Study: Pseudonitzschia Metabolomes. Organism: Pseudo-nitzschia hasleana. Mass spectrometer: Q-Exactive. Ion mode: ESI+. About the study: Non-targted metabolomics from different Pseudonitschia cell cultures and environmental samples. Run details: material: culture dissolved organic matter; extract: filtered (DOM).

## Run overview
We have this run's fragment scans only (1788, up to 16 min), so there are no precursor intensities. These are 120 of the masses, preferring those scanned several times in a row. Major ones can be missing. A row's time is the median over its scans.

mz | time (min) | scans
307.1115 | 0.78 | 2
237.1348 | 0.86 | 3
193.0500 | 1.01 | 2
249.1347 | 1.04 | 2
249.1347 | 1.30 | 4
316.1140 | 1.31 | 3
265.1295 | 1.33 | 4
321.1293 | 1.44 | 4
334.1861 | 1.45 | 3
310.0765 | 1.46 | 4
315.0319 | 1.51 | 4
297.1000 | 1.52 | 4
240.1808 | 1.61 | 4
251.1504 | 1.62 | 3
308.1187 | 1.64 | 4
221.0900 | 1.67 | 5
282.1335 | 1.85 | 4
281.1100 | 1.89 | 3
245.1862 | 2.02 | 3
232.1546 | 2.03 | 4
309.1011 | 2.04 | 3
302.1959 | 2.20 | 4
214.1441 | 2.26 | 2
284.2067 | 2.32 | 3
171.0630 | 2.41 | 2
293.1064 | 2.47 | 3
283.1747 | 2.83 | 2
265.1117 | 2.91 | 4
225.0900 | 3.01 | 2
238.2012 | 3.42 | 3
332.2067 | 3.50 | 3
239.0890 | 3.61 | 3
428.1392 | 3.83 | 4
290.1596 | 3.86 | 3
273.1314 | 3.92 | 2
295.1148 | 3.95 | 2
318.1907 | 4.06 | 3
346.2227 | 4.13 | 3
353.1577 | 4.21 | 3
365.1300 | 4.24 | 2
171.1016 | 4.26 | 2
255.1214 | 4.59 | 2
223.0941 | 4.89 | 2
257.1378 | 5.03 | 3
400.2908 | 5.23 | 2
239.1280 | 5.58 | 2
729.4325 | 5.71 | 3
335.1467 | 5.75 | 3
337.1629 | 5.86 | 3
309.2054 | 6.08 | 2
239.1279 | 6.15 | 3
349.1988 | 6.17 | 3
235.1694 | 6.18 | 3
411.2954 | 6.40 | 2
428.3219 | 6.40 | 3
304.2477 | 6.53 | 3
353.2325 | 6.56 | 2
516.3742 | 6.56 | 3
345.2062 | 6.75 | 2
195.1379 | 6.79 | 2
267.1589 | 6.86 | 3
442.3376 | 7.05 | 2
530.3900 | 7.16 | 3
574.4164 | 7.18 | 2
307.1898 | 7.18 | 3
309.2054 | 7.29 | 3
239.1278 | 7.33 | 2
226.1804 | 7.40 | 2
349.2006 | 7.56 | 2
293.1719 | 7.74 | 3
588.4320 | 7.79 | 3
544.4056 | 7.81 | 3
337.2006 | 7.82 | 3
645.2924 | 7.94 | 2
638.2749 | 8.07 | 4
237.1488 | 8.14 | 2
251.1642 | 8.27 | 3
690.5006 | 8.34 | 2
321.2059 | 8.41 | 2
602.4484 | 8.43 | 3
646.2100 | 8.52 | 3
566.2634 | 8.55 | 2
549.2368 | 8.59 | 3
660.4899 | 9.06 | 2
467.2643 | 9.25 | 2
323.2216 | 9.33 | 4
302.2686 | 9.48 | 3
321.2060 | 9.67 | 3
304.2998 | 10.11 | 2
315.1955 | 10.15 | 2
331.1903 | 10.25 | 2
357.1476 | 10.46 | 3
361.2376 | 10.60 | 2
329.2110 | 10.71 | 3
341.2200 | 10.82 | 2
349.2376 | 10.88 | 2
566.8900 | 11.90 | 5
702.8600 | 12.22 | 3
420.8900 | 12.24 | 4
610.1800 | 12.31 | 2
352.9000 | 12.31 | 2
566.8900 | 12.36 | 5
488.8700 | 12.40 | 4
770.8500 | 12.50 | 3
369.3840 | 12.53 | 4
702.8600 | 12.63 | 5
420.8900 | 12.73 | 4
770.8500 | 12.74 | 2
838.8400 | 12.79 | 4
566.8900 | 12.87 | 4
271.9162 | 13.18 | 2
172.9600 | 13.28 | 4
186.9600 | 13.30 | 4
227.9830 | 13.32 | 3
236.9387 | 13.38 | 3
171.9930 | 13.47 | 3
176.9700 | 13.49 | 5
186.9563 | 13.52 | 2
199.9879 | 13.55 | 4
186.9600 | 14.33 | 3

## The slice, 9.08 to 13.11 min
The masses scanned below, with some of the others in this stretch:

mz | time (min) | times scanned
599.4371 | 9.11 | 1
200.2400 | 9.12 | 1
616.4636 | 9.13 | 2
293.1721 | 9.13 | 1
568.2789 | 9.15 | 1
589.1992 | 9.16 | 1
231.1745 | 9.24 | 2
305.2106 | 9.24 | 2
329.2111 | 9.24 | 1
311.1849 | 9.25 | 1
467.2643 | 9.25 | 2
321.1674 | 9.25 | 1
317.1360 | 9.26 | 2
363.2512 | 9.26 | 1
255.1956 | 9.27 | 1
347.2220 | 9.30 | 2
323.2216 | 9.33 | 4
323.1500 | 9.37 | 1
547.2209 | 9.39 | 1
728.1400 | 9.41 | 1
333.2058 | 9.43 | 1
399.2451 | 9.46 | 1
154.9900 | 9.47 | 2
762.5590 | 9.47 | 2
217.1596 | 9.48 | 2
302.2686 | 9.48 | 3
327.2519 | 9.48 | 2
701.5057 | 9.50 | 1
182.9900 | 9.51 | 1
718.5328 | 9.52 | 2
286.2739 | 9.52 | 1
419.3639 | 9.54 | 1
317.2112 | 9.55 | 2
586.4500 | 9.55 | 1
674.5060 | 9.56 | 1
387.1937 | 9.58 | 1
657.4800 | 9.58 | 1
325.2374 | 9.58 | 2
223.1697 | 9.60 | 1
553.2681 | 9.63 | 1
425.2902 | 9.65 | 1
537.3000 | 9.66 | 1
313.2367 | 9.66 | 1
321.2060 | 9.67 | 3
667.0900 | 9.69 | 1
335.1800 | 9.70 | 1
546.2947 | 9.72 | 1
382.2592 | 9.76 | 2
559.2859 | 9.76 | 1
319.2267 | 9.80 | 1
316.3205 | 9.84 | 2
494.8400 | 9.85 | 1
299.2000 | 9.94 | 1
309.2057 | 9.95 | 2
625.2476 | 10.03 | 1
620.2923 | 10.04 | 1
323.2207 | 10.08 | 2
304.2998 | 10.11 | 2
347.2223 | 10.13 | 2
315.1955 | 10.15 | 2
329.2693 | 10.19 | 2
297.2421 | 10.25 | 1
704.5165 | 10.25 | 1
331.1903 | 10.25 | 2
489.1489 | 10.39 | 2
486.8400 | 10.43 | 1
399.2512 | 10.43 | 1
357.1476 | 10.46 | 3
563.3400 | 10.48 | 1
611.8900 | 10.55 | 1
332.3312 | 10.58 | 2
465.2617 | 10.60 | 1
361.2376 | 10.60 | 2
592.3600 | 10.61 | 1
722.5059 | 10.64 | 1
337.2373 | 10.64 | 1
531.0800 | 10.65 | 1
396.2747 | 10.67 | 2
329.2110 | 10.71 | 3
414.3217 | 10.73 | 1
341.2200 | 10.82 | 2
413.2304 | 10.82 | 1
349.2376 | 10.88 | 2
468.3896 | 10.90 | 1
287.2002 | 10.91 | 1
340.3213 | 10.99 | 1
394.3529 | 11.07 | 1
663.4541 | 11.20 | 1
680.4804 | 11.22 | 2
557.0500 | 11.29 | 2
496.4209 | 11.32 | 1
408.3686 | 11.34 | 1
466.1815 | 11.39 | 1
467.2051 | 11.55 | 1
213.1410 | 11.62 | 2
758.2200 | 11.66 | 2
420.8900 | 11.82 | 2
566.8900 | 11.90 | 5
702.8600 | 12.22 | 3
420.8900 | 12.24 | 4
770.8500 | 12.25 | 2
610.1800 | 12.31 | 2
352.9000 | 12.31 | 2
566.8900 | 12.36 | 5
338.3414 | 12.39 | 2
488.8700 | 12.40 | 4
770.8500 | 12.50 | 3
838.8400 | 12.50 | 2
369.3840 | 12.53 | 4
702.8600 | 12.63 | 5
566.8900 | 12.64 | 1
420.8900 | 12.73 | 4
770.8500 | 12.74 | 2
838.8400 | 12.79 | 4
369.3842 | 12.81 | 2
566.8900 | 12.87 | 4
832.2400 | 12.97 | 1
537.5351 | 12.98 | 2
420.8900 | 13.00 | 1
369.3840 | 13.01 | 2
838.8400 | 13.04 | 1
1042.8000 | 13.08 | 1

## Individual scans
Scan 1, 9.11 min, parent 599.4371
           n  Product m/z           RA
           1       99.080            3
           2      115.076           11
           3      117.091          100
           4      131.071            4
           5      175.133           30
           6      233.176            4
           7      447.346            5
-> PPG (10), CC(O)COC(C)COC(C)COC(C)COC(C)COC(C)COC(C)COC(C)COC(C)COC(C)CO or a close isomer (C30H62O11, [M+H]+).
Structure candidates for C30H62O11 [M+H]+, most likely first:
- PPG (10), CC(O)COC(C)COC(C)COC(C)COC(C)COC(C)COC(C)COC(C)COC(C)COC(C)CO 0.50
- CC(O)COC(C)COC(C)COC(C)COC(C)COCC(C)OCC(C)OCC(C)OCC(C)OCC(C)O 0.09
- not listed 0.41
Annotated peaks:
- 115.076 C6H11O2+
- 117.091 C6H13O2+
- 175.133 C9H19O3+

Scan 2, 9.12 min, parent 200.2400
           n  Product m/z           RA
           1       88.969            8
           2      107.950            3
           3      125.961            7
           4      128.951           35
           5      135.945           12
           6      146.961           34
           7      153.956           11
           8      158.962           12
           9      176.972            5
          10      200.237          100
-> Reads as inorganic or metal-containing ion.

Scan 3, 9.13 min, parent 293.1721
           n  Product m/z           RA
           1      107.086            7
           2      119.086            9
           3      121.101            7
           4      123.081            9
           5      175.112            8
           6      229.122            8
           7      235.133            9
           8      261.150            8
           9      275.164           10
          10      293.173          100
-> Ion formula probably C15H26NaO4+. This spectrum alone may not be enough to confirm it.
Annotated peaks:
- 107.086 C8H11+
- 119.086 C9H11+
- 121.101 C9H13+
- 123.081 C8H11O+
- 175.112 C12H15O+
- 293.173 C15H26NaO4+ (precursor)

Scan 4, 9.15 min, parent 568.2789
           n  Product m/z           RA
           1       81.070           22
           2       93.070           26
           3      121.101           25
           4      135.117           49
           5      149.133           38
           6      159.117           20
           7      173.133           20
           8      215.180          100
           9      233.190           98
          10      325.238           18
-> Tentatively the lipid SQMG 16:3 (C25H42O11S, [M+NH4]+).
Annotated peaks:
- 81.070 C6H9+
- 93.070 C7H9+
- 121.101 C9H13+
- 135.117 C10H15+
- 149.133 C11H17+
- 159.117 C12H15+
- 173.133 C13H17+
- 215.180 C16H23+
- 233.190 C16H25O+
- 325.238 C19H33O4+

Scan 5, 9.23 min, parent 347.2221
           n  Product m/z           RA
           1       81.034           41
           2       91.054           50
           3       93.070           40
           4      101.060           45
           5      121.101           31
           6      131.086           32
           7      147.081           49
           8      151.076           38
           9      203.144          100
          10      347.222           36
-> Ion formula C21H31O4+; adduct and structure open.
Annotated peaks:
- 81.034 C5H5O+
- 91.054 C7H7+
- 93.070 C7H9+
- 101.060 C5H9O2+
- 121.101 C9H13+
- 131.086 C10H11+
- 147.081 C10H11O+
- 151.076 C9H11O2+
- 203.144 C14H19O+
- 347.222 C21H31O4+ (precursor)

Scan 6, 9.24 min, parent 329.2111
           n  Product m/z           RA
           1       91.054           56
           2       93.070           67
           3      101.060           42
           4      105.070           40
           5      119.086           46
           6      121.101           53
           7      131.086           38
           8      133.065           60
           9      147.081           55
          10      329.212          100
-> Ion formula C21H29O3+; adduct and structure open.
Annotated peaks:
- 91.054 C7H7+
- 93.070 C7H9+
- 101.060 C5H9O2+
- 105.070 C8H9+
- 119.086 C9H11+
- 121.101 C9H13+
- 131.086 C10H11+
- 133.065 C9H9O+
- 147.081 C10H11O+
- 329.212 C21H29O3+ (precursor)

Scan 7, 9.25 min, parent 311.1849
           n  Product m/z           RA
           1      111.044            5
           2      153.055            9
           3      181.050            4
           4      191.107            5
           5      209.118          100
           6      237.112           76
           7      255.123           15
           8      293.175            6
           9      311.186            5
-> Ion C17H27O5+, likely [M+H]+ of C17H26O5; structure open.
Annotated peaks:
- 111.044 C6H7O2+
- 153.055 C8H9O3+
- 181.050 C9H9O4+
- 191.107 C12H15O2+
- 209.118 C12H17O3+
- 237.112 C13H17O4+ (C4H10O lost)
- 255.123 C13H19O5+ (C4H8 lost)
- 293.175 C17H25O4+ (H2O lost)
- 311.186 C17H27O5+ (precursor)

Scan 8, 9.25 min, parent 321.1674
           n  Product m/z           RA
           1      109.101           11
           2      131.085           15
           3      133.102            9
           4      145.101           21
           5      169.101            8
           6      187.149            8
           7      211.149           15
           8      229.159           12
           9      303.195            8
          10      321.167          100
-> Ion C16H26NaO5+, likely [M+Na]+ of C16H26O5; structure open.
Annotated peaks:
- 109.101 C8H13+
- 131.085 C10H11+
- 133.102 C10H13+
- 145.101 C11H13+
- 169.101 C13H13+
- 187.149 C14H19+
- 229.159 C16H21O+
- 321.167 C16H26NaO5+ (precursor)

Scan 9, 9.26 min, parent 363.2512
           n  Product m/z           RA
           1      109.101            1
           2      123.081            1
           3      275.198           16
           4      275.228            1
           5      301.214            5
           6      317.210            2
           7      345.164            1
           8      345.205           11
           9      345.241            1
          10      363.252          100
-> Ion C20H36NaO4+, likely [M+Na]+ of C20H36O4; structure open.
Annotated peaks:
- 275.198 C16H28NaO2+ (C4H8O2 lost)
- 301.214 C18H30NaO2+ (C2H6O2 lost)
- 317.210 C18H30NaO3+ (C2H6O lost)
- 345.241 C20H34NaO3+ (H2O lost)
- 363.252 C20H36NaO4+ (precursor)

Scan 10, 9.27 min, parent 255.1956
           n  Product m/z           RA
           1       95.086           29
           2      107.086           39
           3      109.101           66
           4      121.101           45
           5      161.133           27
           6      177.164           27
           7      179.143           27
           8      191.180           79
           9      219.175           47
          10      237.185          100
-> Ion formula C15H27O3+; adduct and structure open.
Annotated peaks:
- 95.086 C7H11+
- 107.086 C8H11+
- 109.101 C8H13+
- 121.101 C9H13+
- 161.133 C12H17+
- 177.164 C13H21+ (C2H6O3 lost)
- 179.143 C12H19O+ (C3H8O2 lost)
- 191.180 C14H23+ (CH2O2 + H2O lost)
- 219.175 C15H23O+ (2 H2O lost)
- 237.185 C15H25O2+ (H2O lost)

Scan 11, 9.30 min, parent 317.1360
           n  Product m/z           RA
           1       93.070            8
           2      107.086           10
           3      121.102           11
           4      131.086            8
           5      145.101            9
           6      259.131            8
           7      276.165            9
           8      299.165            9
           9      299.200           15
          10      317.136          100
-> Ion formula probably C16H22NaO5+.
Annotated peaks:
- 93.070 C7H9+
- 107.086 C8H11+
- 121.102 C9H13+
- 131.086 C10H11+
- 145.101 C11H13+
- 259.131 C14H20NaO3+ (C2H2O2 lost)
- 317.136 C16H22NaO5+ (precursor)

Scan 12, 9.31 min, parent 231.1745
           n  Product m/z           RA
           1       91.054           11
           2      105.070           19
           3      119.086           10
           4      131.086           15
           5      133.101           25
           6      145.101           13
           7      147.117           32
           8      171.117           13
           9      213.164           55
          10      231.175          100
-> Ion formula C16H23O+; adduct and structure open.
Annotated peaks:
- 91.054 C7H7+
- 105.070 C8H9+
- 119.086 C9H11+
- 131.086 C10H11+
- 133.101 C10H13+ (C6H10O lost)
- 145.101 C11H13+ (C5H10O lost)
- 147.117 C11H15+ (C5H8O lost)
- 171.117 C13H15+ (C3H8O lost)
- 213.164 C16H21+ (H2O lost)
- 231.175 C16H23O+ (precursor)

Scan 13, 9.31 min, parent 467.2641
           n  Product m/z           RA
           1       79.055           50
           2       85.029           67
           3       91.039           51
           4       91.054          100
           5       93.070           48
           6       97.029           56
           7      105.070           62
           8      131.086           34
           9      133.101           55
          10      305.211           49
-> Likely the lipid MGMG 16:4 (C25H40O9, [M+H-H2O]+).
Annotated peaks:
- 79.055 C6H7+
- 85.029 C4H5O2+
- 91.039 C3H7O3+
- 91.054 C7H7+
- 93.070 C7H9+
- 97.029 C5H5O2+
- 105.070 C8H9+
- 131.086 C10H11+
- 133.101 C10H13+
- 305.211 C19H29O3+

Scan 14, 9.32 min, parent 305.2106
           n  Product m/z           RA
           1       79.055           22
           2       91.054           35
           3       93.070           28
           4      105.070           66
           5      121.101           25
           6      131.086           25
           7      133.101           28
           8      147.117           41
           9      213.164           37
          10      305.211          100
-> Tentatively the lipid MG 16:4 (C19H30O4, [M+H-H2O]+).
Annotated peaks:
- 79.055 C6H7+
- 91.054 C7H7+
- 93.070 C7H9+
- 105.070 C8H9+
- 121.101 C9H13+
- 131.086 C10H11+
- 133.101 C10H13+
- 147.117 C11H15+
- 213.164 C16H21+ (C3H8O3 lost)
- 305.211 C19H29O3+ (precursor)

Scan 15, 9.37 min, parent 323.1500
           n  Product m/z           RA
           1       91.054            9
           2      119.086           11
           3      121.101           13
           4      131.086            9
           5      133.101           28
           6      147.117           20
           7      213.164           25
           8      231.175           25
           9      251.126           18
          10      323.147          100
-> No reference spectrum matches. Formula candidates: C17H23O6+, score 0.43. Precursor loses C6H8O6 to 147.117. Small ions: 147.117 C11H15+, 133.101 C10H13+, 131.086 C10H11+, 121.101 C9H13+, 119.086 C9H11+, 91.054 C7H7+. Possible markers: 91.054 (benzyl or tropylium).

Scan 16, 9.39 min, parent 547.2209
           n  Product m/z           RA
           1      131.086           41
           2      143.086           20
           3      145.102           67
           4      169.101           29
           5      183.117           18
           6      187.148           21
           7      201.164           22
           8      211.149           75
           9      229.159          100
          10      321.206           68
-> Tentatively the lipid SQMG 16:5 (C25H38O11S, [M+H]+).
Annotated peaks:
- 131.086 C10H11+
- 143.086 C11H11+
- 145.102 C11H13+
- 169.101 C13H13+
- 183.117 C14H15+
- 187.148 C14H19+
- 201.164 C15H21+
- 211.149 C16H19+
- 229.159 C16H21O+
- 321.206 C19H29O4+

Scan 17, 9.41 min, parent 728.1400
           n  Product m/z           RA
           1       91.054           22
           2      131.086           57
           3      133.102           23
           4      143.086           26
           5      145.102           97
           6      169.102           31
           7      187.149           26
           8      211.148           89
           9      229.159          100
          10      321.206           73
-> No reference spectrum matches. Formula: undetermined. Small ions: 169.102 C13H13+, 145.102 C11H13+, 143.086 C11H11+, 133.102 C10H13+, 131.086 C10H11+, 91.054 C7H7+. Possible markers: 91.054 (benzyl or tropylium).

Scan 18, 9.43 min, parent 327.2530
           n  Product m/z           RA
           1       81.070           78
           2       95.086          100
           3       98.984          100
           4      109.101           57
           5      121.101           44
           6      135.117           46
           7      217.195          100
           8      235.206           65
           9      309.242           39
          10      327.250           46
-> Ion formula C19H35O4+; adduct and structure open.
Annotated peaks:
- 81.070 C6H9+
- 95.086 C7H11+
- 109.101 C8H13+
- 121.101 C9H13+
- 135.117 C10H15+
- 217.195 C16H25+
- 235.206 C16H27O+ (C3H8O3 lost)
- 309.242 C19H33O3+ (H2O lost)
- 327.250 C19H35O4+ (precursor)

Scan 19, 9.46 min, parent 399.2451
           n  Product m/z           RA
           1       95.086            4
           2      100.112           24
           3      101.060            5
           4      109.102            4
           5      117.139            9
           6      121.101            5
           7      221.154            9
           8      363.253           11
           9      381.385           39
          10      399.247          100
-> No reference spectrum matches. Formula: undetermined. Small ions: 121.101 C9H13+, 117.139 C6H17N2+, 109.102 C8H13+, 101.060 C5H9O2+, 100.112 C6H14N+, 95.086 C7H11+.

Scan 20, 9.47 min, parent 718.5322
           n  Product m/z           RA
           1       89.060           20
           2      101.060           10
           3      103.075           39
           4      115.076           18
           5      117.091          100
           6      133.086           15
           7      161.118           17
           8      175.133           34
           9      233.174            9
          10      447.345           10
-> Ion C35H76NO13+, likely [M+NH4]+ of C35H72O13; structure open.
Structure candidates for C35H72O13 [M+NH4]+, most likely first:
- CC(O)COC(C)COC(C)COC(C)COC(C)COC(C)COC(C)COC(C)COC(C)COC(C)COC(C)COCCO (in silico) 0.13
- CC(CO)OCC(C)OCC(C)OCC(C)OCC(C)OCC(C)OCC(C)OCC(C)OCC(C)OCC(C)OCC(C)OCCO (in silico) 0.05
- not listed 0.82
Annotated peaks:
- 89.060 C4H9O2+
- 101.060 C5H9O2+
- 103.075 C5H11O2+
- 115.076 C6H11O2+
- 117.091 C6H13O2+
- 133.086 C6H13O3+
- 161.118 C8H17O3+
- 175.133 C9H19O3+
- 233.174 C12H25O4+

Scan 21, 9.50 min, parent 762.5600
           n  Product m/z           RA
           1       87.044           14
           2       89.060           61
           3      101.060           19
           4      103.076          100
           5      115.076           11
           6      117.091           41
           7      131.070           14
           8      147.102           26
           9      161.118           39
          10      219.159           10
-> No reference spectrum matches. Formula: undetermined. Small ions: 161.118 C8H17O3+, 147.102 C7H15O3+, 131.070 C6H11O3+, 117.091 C6H13O2+, 115.076 C6H11O2+, 103.076 C5H11O2+, 101.060 C5H9O2+, 89.060 C4H9O2+, 87.044 C4H7O2+. Possible markers: 89.060 (polyethylene glycol unit).

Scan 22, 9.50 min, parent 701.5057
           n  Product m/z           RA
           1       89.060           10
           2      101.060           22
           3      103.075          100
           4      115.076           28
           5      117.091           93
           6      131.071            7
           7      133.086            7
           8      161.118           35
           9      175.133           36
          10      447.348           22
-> Comes out with scan 20, and together they fit one molecule, C35H72O13, as [M+NH4]+ there and [M+H]+ here. So this ion is probably C35H73O13+.
Structure candidates for C35H72O13 [M+H]+, most likely first:
- CC(O)COC(C)COC(C)COC(C)COC(C)COC(C)COC(C)COC(C)COC(C)COC(C)COC(C)COCCO (in silico) 0.13
- CC(CO)OCC(C)OCC(C)OCC(C)OCC(C)OCC(C)OCC(C)OCC(C)OCC(C)OCC(C)OCC(C)OCCO (in silico) 0.08
- not listed 0.79
Annotated peaks:
- 89.060 C4H9O2+
- 101.060 C5H9O2+
- 103.075 C5H11O2+
- 115.076 C6H11O2+
- 117.091 C6H13O2+
- 131.071 C6H11O3+
- 133.086 C6H13O3+
- 161.118 C8H17O3+
- 175.133 C9H19O3+

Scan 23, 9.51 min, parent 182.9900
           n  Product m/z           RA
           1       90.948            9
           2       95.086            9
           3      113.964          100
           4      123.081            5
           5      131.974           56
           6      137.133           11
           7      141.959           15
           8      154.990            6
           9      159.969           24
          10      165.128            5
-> Reads as inorganic or metal-containing ion.

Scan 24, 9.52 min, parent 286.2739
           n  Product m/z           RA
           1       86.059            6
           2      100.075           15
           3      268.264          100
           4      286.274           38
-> Ion C17H36NO2+, likely [M+H]+ of C17H35NO2; structure open.
Annotated peaks:
- 86.059 C4H8NO+
- 268.264 C17H34NO+ (H2O lost)
- 286.274 C17H36NO2+ (precursor)

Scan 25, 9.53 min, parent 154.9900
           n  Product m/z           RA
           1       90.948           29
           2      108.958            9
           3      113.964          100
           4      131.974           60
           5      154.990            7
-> Probably not a sample metabolite as such: iron adduct ion, FeC4H7N2O+.

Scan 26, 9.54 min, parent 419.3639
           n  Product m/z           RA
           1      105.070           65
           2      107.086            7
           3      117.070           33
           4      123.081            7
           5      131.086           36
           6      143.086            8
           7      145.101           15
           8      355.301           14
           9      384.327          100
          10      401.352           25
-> Ion C26H47N2O2+, likely [M+H]+ of C26H46N2O2; structure open.
Annotated peaks:
- 105.070 C8H9+
- 107.086 C8H11+
- 117.070 C9H9+
- 123.081 C8H11O+
- 131.086 C10H11+
- 143.086 C11H11+
- 145.101 C11H13+
- 355.301 C25H39O+
- 384.327 C26H42NO+ (H2O + NH3 lost)
- 401.352 C26H45N2O+ (H2O lost)

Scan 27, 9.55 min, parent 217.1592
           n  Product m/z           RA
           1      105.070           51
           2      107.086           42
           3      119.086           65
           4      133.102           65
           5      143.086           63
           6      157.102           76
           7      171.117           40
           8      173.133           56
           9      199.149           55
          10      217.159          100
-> Ion formula C15H21O+; adduct and structure open.
Annotated peaks:
- 105.070 C8H9+
- 107.086 C8H11+
- 119.086 C9H11+ (C6H10O lost)
- 133.102 C10H13+ (C5H8O lost)
- 143.086 C11H11+ (C4H10O lost)
- 157.102 C12H13+ (C3H8O lost)
- 171.117 C13H15+ (C2H6O lost)
- 173.133 C13H17+ (C2H4O lost)
- 199.149 C15H19+ (H2O lost)
- 217.159 C15H21O+ (precursor)

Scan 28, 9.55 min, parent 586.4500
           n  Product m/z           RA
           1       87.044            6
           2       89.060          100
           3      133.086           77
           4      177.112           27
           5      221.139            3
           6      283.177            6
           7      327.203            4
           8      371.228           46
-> Ion C29H64NO10+, likely [M+NH4]+ of C29H60O10; structure open.
Annotated peaks:
- 87.044 C4H7O2+
- 89.060 C4H9O2+
- 133.086 C6H13O3+
- 177.112 C8H17O4+
- 283.177 C12H27O7+
- 371.228 C16H35O9+

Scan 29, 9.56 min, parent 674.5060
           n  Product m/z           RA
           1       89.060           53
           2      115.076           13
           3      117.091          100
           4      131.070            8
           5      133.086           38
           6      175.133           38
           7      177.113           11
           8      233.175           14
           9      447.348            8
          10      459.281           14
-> [M+NH4]+ of C33H68O12; probably PPG (11), CC(O)COC(C)COC(C)COC(C)COC(C)COC(C)COC(C)COC(C)COC(C)COC(C)COC(C)CO or a near isomer.
Structure candidates for C33H68O12 [M+NH4]+, most likely first:
- PPG (11), CC(O)COC(C)COC(C)COC(C)COC(C)COC(C)COC(C)COC(C)COC(C)COC(C)COC(C)CO 0.49
- not listed 0.51
Annotated peaks:
- 89.060 C4H9O2+
- 115.076 C6H11O2+
- 117.091 C6H13O2+
- 131.070 C6H11O3+
- 133.086 C6H13O3+
- 175.133 C9H19O3+
- 177.113 C8H17O4+
- 233.175 C12H25O4+
- 459.281 C20H43O11+

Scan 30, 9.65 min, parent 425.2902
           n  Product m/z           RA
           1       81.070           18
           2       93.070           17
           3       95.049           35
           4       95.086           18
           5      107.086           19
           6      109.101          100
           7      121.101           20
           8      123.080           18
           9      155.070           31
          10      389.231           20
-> Ion C24H41O6+, likely [M+H]+ of C24H40O6; structure open.
Annotated peaks:
- 81.070 C6H9+
- 93.070 C7H9+
- 95.049 C6H7O+
- 95.086 C7H11+
- 107.086 C8H11+
- 109.101 C8H13+
- 121.101 C9H13+
- 123.080 C8H11O+
- 155.070 C8H11O3+

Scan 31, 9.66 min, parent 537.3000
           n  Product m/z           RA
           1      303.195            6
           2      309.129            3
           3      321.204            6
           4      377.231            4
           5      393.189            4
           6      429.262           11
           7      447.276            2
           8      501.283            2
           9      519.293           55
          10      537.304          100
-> Ion C27H46NaO9+, likely [M+Na]+ of C27H46O9; structure open.
Annotated peaks:
- 321.204 C17H30NaO4+
- 393.189 C19H30NaO7+
- 429.262 C24H38NaO5+
- 519.293 C27H44NaO8+ (H2O lost)
- 537.304 C27H46NaO9+ (precursor)

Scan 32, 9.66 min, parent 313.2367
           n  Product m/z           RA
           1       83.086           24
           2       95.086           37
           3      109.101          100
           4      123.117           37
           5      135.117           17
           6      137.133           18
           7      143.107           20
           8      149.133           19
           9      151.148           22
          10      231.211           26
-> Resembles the [M+H]+ spectrum of Nephrosteranic acid (CCCCCCCCCCCC1OC(=O)C(C)C1C(=O)O, m/z 299.2217); the precursor differs by +CH2. (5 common, 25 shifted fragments) Formula C18H32O4, [M+H]+. The formula is firmer than the structure.
Annotated peaks:
- 83.086 C6H11+
- 95.086 C7H11+
- 109.101 C8H13+
- 123.117 C9H15+
- 135.117 C10H15+
- 137.133 C10H17+
- 149.133 C11H17+
- 151.148 C11H19+
- 231.211 C17H27+

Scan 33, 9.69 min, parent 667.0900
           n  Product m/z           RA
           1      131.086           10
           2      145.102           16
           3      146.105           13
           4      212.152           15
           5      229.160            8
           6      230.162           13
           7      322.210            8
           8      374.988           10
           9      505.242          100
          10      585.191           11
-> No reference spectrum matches. Formula: undetermined. Small ions: 145.102 C11H13+, 131.086 C10H11+.

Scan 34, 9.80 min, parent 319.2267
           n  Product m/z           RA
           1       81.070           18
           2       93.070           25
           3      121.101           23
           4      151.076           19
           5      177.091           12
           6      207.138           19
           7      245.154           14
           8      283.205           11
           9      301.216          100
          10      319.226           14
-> Level 3: related to the [M+H]+ ion of 8-[3-oxo-2-[(E)-pent-2-enyl]cyclopenten-1-yl]octanoic acid, CCC=CCC1=C(CCCCCCCC(=O)O)CCC1=O, with +C2H2 (+26.0157 Da). (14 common, 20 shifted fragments) That gives C20H30O3 ([M+H]+). The formula is firmer than the structure.
Annotated peaks:
- 81.070 C6H9+
- 93.070 C7H9+
- 121.101 C9H13+
- 245.154 C16H21O2+ (C4H10O lost)
- 283.205 C20H27O+ (2 H2O lost)
- 301.216 C20H29O2+ (H2O lost)
- 319.226 C20H31O3+ (precursor)

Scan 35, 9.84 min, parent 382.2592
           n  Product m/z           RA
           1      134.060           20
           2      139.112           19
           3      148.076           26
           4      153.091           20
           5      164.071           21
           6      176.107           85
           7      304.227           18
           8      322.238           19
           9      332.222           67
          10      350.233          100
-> Ion formula C21H36NO5+; adduct and structure open.
Annotated peaks:
- 134.060 C8H8NO+
- 139.112 C9H15O+
- 148.076 C9H10NO+
- 153.091 C9H13O2+
- 164.071 C9H10NO2+
- 176.107 C11H14NO+
- 304.227 C19H30NO2+ (C2H6O3 lost)
- 322.238 C19H32NO3+ (C2H4O2 lost)
- 332.222 C20H30NO3+
- 350.233 C20H32NO4+ (CH4O lost)

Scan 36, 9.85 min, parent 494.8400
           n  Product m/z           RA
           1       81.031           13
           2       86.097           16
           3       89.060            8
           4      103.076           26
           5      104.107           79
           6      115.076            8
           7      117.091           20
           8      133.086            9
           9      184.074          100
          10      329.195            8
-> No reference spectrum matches. Formula: undetermined. Small ions: 133.086 C6H13O3+, 117.091 C6H13O2+, 115.076 C6H11O2+, 104.107 C5H14NO+, 103.076 C5H11O2+, 89.060 C4H9O2+, 86.097 C5H12N+. Possible markers: 104.107 (choline).

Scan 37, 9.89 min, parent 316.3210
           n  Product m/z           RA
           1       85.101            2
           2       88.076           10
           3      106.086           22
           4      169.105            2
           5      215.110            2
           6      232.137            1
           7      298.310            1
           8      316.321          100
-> Ion formula C19H42NO2+; adduct and structure open.
Annotated peaks:
- 85.101 C6H13+
- 298.310 C19H40NO+ (H2O lost)
- 316.321 C19H42NO2+ (precursor)

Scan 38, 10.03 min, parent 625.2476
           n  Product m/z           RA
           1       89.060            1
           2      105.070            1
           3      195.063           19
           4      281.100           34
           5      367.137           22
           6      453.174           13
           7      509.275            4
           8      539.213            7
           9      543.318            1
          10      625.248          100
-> [M+Na]+ of C28H42O14; best candidate, uncertain: CC1CC(=O)OC(C)CC(=O)OC(C)CC(=O)OC(C)CC(=O)OC(C)CC(=O)OC(C)CC(=O)OC(C)CC(=O)O1.
Structure candidates for C28H42O14 [M+Na]+, most likely first:
- CC1CC(=O)OC(C)CC(=O)OC(C)CC(=O)OC(C)CC(=O)OC(C)CC(=O)OC(C)CC(=O)OC(C)CC(=O)O1 0.58
- CCC1OC(=O)C(CC)OC(=O)C(CC)OC(=O)C(CC)OC(=O)C(CC)OC(=O)C(CC)OC(=O)C(CC)OC1=O 0.06
- not listed 0.36
Annotated peaks:
- 89.060 C4H9O2+
- 195.063 C8H12NaO4+
- 281.100 C12H18NaO6+
- 367.137 C16H24NaO8+
- 539.213 C26H35O12+
- 625.248 C28H42NaO14+ (precursor)

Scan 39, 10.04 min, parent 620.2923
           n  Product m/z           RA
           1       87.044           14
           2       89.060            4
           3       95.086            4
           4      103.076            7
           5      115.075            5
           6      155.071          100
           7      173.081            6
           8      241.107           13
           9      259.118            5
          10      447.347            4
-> Elutes with scan 38, and together they fit one molecule, C28H42O14, as [M+Na]+ there and [M+NH4]+ here. So this ion is probably C28H46NO14+.
Structure candidates for C28H42O14 [M+NH4]+, most likely first:
- CC1CC(=O)OC(C)CC(=O)OC(C)CC(=O)OC(C)CC(=O)OC(C)CC(=O)OC(C)CC(=O)OC(C)CC(=O)O1 0.46
- CCC1OC(=O)C(CC)OC(=O)C(CC)OC(=O)C(CC)OC(=O)C(CC)OC(=O)C(CC)OC(=O)C(CC)OC1=O 0.13
- not listed 0.41
Annotated peaks:
- 87.044 C4H7O2+
- 89.060 C4H9O2+
- 95.086 C7H11+
- 103.076 C5H11O2+
- 115.075 C6H11O2+
- 155.071 C8H11O3+
- 173.081 C8H13O4+
- 241.107 C12H17O5+
- 259.118 C12H19O6+

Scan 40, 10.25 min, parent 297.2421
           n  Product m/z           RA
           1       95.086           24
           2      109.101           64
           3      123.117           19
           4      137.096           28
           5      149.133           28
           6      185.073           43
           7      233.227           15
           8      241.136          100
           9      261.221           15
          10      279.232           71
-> Ion C18H33O3+, likely [M+H]+ of C18H32O3; structure open.
Annotated peaks:
- 95.086 C7H11+
- 109.101 C8H13+
- 123.117 C9H15+
- 137.096 C9H13O+
- 149.133 C11H17+
- 233.227 C17H29+ (CH2O2 + H2O lost)
- 261.221 C18H29O+ (2 H2O lost)
- 279.232 C18H31O2+ (H2O lost)

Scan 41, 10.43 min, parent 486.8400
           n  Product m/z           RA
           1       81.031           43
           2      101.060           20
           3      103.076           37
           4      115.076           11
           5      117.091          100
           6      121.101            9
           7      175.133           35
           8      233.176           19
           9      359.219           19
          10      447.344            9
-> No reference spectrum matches. Formula: undetermined. Small ions: 121.101 C9H13+, 117.091 C6H13O2+, 115.076 C6H11O2+, 103.076 C5H11O2+, 101.060 C5H9O2+.

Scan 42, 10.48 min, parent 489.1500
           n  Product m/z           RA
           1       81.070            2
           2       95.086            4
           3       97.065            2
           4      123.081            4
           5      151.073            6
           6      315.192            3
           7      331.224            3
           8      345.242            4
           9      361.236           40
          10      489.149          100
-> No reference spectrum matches. Formula: undetermined. Small ions: 123.081 C8H11O+, 97.065 C6H9O+, 95.086 C7H11+.

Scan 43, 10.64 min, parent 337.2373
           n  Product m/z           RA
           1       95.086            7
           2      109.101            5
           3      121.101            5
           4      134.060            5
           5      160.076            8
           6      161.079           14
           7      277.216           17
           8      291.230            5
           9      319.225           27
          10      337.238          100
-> Ion formula C20H33O4+; adduct and structure open. This scan alone may not settle the call.
Annotated peaks:
- 95.086 C7H11+
- 109.101 C8H13+
- 121.101 C9H13+
- 277.216 C18H29O2+ (C2H4O2 lost)
- 337.238 C20H33O4+ (precursor)

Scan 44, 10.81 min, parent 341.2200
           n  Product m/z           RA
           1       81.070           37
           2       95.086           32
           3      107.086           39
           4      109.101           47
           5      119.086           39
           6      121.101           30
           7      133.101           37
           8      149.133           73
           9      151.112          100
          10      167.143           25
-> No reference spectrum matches. Formula: undetermined. Small ions: 167.143 C11H19O+, 151.112 C10H15O+, 149.133 C11H17+, 133.101 C10H13+, 121.101 C9H13+, 119.086 C9H11+, 109.101 C8H13+, 107.086 C8H11+, 95.086 C7H11+, 81.070 C6H9+.

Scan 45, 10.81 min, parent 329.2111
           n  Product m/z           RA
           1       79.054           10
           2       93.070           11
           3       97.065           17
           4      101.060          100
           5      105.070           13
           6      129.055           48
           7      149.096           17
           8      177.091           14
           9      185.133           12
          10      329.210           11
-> Tentatively the lipid FA 20:7;O methyl ester (C21H28O3, [M+H]+).
Annotated peaks:
- 79.054 C6H7+
- 93.070 C7H9+
- 97.065 C6H9O+
- 101.060 C5H9O2+
- 105.070 C8H9+
- 129.055 C6H9O3+
- 149.096 C10H13O+
- 177.091 C11H13O2+
- 185.133 C14H17+
- 329.210 C21H29O3+ (precursor)

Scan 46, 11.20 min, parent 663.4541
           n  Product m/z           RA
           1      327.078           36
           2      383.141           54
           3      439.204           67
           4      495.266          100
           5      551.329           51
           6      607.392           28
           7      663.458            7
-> [M+H]+ of C42H63O4P, probably Tris(2,4-di-tert-butylphenyl)phosphate, CC(C)(C)c1ccc(OP(=O)(Oc2ccc(C(C)(C)C)cc2C(C)(C)C)Oc2ccc(C(C)(C)C)cc2C(C)(C)C)c(C(C)(C)C)c1.
Structure candidates for C42H63O4P [M+H]+, most likely first:
- Tris(2,4-di-tert-butylphenyl)phosphate, CC(C)(C)c1ccc(OP(=O)(Oc2ccc(C(C)(C)C)cc2C(C)(C)C)Oc2ccc(C(C)(C)C)cc2C(C)(C)C)c(C(C)(C)C)c1 0.76
- tris(3,5-ditert-butylphenyl) phosphate, CC(C)(C)c1cc(OP(=O)(Oc2cc(C(C)(C)C)cc(C(C)(C)C)c2)Oc2cc(C(C)(C)C)cc(C(C)(C)C)c2)cc(C(C)(C)C)c1 0.04
- not listed 0.20
Annotated peaks:
- 327.078 C18H16O4P+
- 383.141 C22H24O4P+
- 439.204 C26H32O4P+
- 495.266 C30H40O4P+
- 551.329 C34H48O4P+
- 607.392 C38H56O4P+ (C4H8 lost)
- 663.458 C42H64O4P+ (precursor)

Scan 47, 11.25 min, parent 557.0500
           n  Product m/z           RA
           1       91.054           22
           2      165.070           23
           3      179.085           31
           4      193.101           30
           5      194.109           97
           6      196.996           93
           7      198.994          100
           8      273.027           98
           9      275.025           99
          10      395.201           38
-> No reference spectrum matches. Formula: undetermined. Small ions: 91.054 C7H7+. Possible markers: 91.054 (benzyl or tropylium).

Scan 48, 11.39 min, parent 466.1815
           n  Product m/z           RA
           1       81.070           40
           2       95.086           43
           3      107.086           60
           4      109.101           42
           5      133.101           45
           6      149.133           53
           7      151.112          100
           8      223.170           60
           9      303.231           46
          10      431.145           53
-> Ion formula probably C24H33ClNO4S+.
Annotated peaks:
- 81.070 C6H9+
- 95.086 C7H11+
- 107.086 C8H11+
- 109.101 C8H13+
- 133.101 C10H13+
- 149.133 C11H17+
- 151.112 C10H15O+
- 223.170 C14H23O2+
- 303.231 C20H31O2+
- 431.145 C24H28ClO3S+ (H2O + NH3 lost)

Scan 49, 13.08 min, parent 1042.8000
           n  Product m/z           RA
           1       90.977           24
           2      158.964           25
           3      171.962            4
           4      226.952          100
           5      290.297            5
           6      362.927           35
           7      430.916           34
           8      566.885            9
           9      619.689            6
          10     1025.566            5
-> Reads as salt cluster ion.

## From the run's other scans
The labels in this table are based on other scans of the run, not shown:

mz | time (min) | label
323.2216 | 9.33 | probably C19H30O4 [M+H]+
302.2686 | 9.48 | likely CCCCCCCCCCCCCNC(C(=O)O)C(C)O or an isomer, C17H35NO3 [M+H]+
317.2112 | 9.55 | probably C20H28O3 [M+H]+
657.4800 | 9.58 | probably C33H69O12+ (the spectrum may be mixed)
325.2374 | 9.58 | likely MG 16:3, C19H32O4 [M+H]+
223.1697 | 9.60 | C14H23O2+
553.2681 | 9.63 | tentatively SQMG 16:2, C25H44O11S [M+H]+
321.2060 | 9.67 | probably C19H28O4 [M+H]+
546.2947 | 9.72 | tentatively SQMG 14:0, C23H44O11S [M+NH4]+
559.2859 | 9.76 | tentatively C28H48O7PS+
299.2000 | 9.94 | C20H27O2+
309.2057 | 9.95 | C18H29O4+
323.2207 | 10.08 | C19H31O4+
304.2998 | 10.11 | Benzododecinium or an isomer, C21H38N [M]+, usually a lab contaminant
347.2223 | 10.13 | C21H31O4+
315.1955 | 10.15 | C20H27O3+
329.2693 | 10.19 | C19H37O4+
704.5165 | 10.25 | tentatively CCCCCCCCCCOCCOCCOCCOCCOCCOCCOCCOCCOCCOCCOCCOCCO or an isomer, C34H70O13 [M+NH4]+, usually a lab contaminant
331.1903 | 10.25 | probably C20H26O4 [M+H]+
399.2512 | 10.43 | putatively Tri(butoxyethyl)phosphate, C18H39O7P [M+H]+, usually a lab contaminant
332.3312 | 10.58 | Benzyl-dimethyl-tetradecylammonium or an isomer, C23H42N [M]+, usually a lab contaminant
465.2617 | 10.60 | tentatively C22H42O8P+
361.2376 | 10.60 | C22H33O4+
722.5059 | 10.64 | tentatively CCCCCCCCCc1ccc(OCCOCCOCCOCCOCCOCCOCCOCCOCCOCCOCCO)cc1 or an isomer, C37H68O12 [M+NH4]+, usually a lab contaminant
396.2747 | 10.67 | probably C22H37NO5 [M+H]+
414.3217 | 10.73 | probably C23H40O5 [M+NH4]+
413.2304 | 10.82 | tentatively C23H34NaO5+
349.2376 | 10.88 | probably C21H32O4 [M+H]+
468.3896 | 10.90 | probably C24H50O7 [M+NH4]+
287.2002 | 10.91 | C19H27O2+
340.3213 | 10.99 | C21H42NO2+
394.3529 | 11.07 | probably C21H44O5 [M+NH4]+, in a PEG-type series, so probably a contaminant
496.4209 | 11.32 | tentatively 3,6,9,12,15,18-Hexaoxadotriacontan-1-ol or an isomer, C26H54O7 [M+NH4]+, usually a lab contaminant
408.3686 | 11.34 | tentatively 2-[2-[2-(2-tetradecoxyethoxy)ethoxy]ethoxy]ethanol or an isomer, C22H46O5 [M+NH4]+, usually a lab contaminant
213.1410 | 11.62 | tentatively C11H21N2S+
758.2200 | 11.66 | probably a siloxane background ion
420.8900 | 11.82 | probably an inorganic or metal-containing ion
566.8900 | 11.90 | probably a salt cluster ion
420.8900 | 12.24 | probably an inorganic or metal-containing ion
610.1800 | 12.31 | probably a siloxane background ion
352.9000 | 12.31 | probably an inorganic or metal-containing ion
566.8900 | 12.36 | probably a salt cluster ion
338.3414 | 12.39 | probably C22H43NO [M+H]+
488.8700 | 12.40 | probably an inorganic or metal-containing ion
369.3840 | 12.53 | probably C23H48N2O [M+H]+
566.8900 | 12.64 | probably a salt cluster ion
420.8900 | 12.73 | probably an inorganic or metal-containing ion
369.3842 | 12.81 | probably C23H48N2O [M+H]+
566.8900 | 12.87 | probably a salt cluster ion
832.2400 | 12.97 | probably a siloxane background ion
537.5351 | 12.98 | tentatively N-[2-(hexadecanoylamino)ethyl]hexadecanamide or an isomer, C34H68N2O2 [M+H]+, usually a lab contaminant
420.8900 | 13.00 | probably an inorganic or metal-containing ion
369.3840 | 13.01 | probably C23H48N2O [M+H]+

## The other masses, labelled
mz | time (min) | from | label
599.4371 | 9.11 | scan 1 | PPG (10) or an isomer, C30H62O11 [M+H]+, usually a lab contaminant
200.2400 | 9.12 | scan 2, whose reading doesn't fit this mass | unlabelled
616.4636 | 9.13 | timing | probably [M+NH4]+ of the molecule that gives 599.4371 (PPG (10) or an isomer), usually a lab contaminant
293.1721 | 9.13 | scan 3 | tentatively C15H26NaO4+
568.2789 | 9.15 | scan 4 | tentatively SQMG 16:3, C25H42O11S [M+NH4]+
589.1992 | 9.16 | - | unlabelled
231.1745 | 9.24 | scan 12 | C16H23O+
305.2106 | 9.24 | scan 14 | tentatively MG 16:4, C19H30O4 [M+H-H2O]+
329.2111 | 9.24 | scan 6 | C21H29O3+
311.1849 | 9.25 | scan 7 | probably C17H26O5 [M+H]+
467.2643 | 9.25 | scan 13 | likely MGMG 16:4, C25H40O9 [M+H-H2O]+
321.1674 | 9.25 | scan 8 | probably C16H26O5 [M+Na]+
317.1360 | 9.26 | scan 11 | tentatively C16H22NaO5+
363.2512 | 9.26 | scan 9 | probably C20H36O4 [M+Na]+
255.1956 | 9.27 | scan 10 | C15H27O3+
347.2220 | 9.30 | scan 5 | C21H31O4+
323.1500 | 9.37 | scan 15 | unlabelled
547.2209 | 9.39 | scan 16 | tentatively SQMG 16:5, C25H38O11S [M+H]+
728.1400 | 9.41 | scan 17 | unlabelled
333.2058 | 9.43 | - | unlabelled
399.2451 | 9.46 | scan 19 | unlabelled
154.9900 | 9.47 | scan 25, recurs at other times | probably an iron adduct ion (perhaps background, or a peak's tail)
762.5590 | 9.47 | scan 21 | unlabelled
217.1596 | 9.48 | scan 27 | C15H21O+
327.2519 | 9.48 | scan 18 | C19H35O4+
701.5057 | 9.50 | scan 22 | probably C35H72O13 [M+H]+
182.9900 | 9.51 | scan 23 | probably an inorganic or metal-containing ion
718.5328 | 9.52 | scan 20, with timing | probably [M+NH4]+ of the molecule that gives 701.5057 (C35H72O13)
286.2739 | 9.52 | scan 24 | probably C17H35NO2 [M+H]+
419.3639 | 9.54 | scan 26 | probably C26H46N2O2 [M+H]+
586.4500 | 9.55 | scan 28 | probably C29H60O10 [M+NH4]+
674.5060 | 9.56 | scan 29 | likely PPG (11) or an isomer, C33H68O12 [M+NH4]+, usually a lab contaminant
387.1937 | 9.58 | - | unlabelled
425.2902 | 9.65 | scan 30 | probably C24H40O6 [M+H]+
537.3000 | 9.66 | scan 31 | probably C27H46O9 [M+Na]+
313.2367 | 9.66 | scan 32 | probably C18H32O4 [M+H]+
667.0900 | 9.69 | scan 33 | unlabelled
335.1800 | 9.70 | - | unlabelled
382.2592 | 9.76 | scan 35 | C21H36NO5+
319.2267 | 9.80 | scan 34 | probably C20H30O3 [M+H]+
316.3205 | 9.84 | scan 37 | C19H42NO2+
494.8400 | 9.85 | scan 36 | unlabelled
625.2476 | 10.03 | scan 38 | tentatively CC1CC(=O)OC(C)CC(=O)OC(C)CC(=O)OC(C)CC(=O)OC(C)CC(=O)OC(C)CC(=O)OC(C)CC(=O)O1, C28H42O14 [M+Na]+, usually a lab contaminant
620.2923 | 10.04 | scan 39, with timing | probably [M+NH4]+ of the molecule that gives 625.2476 (C28H42O14), usually a lab contaminant
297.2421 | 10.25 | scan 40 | probably C18H32O3 [M+H]+
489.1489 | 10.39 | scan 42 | unlabelled
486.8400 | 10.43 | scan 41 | unlabelled
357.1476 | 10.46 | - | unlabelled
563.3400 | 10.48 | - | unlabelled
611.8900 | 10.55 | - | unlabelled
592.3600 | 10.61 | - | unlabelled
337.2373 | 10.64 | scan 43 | probably C20H33O4+
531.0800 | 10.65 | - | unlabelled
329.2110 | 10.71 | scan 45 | tentatively FA 20:7;O methyl ester, C21H28O3 [M+H]+
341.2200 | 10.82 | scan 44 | unlabelled
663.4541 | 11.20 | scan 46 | likely Tris(2,4-di-tert-butylphenyl)phosphate, C42H63O4P [M+H]+, usually a lab contaminant
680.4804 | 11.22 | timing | probably [M+NH4]+ of the molecule that gives 663.4541 (likely Tris(2,4-di-tert-butylphenyl)phosphate), usually a lab contaminant
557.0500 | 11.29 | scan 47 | unlabelled
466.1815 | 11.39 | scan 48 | tentatively C24H33ClNO4S+
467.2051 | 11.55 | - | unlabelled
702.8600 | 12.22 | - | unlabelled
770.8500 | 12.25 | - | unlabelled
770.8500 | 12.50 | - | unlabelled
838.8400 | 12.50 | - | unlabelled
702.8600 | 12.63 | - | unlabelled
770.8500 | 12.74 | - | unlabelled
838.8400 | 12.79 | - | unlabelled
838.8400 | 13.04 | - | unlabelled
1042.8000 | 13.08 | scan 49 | probably a salt cluster ion

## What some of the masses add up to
- At 9.11 min, 2 masses probably come from one molecule, PPG (10) or an isomer (C30H62O11), usually a lab contaminant: 599.4371 [M+H]+ and 616.4636 [M+NH4]+.
- At 9.50 min, 2 masses probably come from one molecule, C35H72O13: 701.5057 [M+H]+ and 718.5328 [M+NH4]+.
- At 10.03 min, 2 masses probably come from one molecule, tentatively CC1CC(=O)OC(C)CC(=O)OC(C)CC(=O)OC(C)CC(=O)OC(C)CC(=O)OC(C)CC(=O)OC(C)CC(=O)O1 (C28H42O14), usually a lab contaminant: 625.2476 [M+Na]+ and 620.2923 [M+NH4]+.
- At 11.20 min, 2 masses probably come from one molecule, likely Tris(2,4-di-tert-butylphenyl)phosphate (C42H63O4P), usually a lab contaminant: 663.4541 [M+H]+ and 680.4804 [M+NH4]+.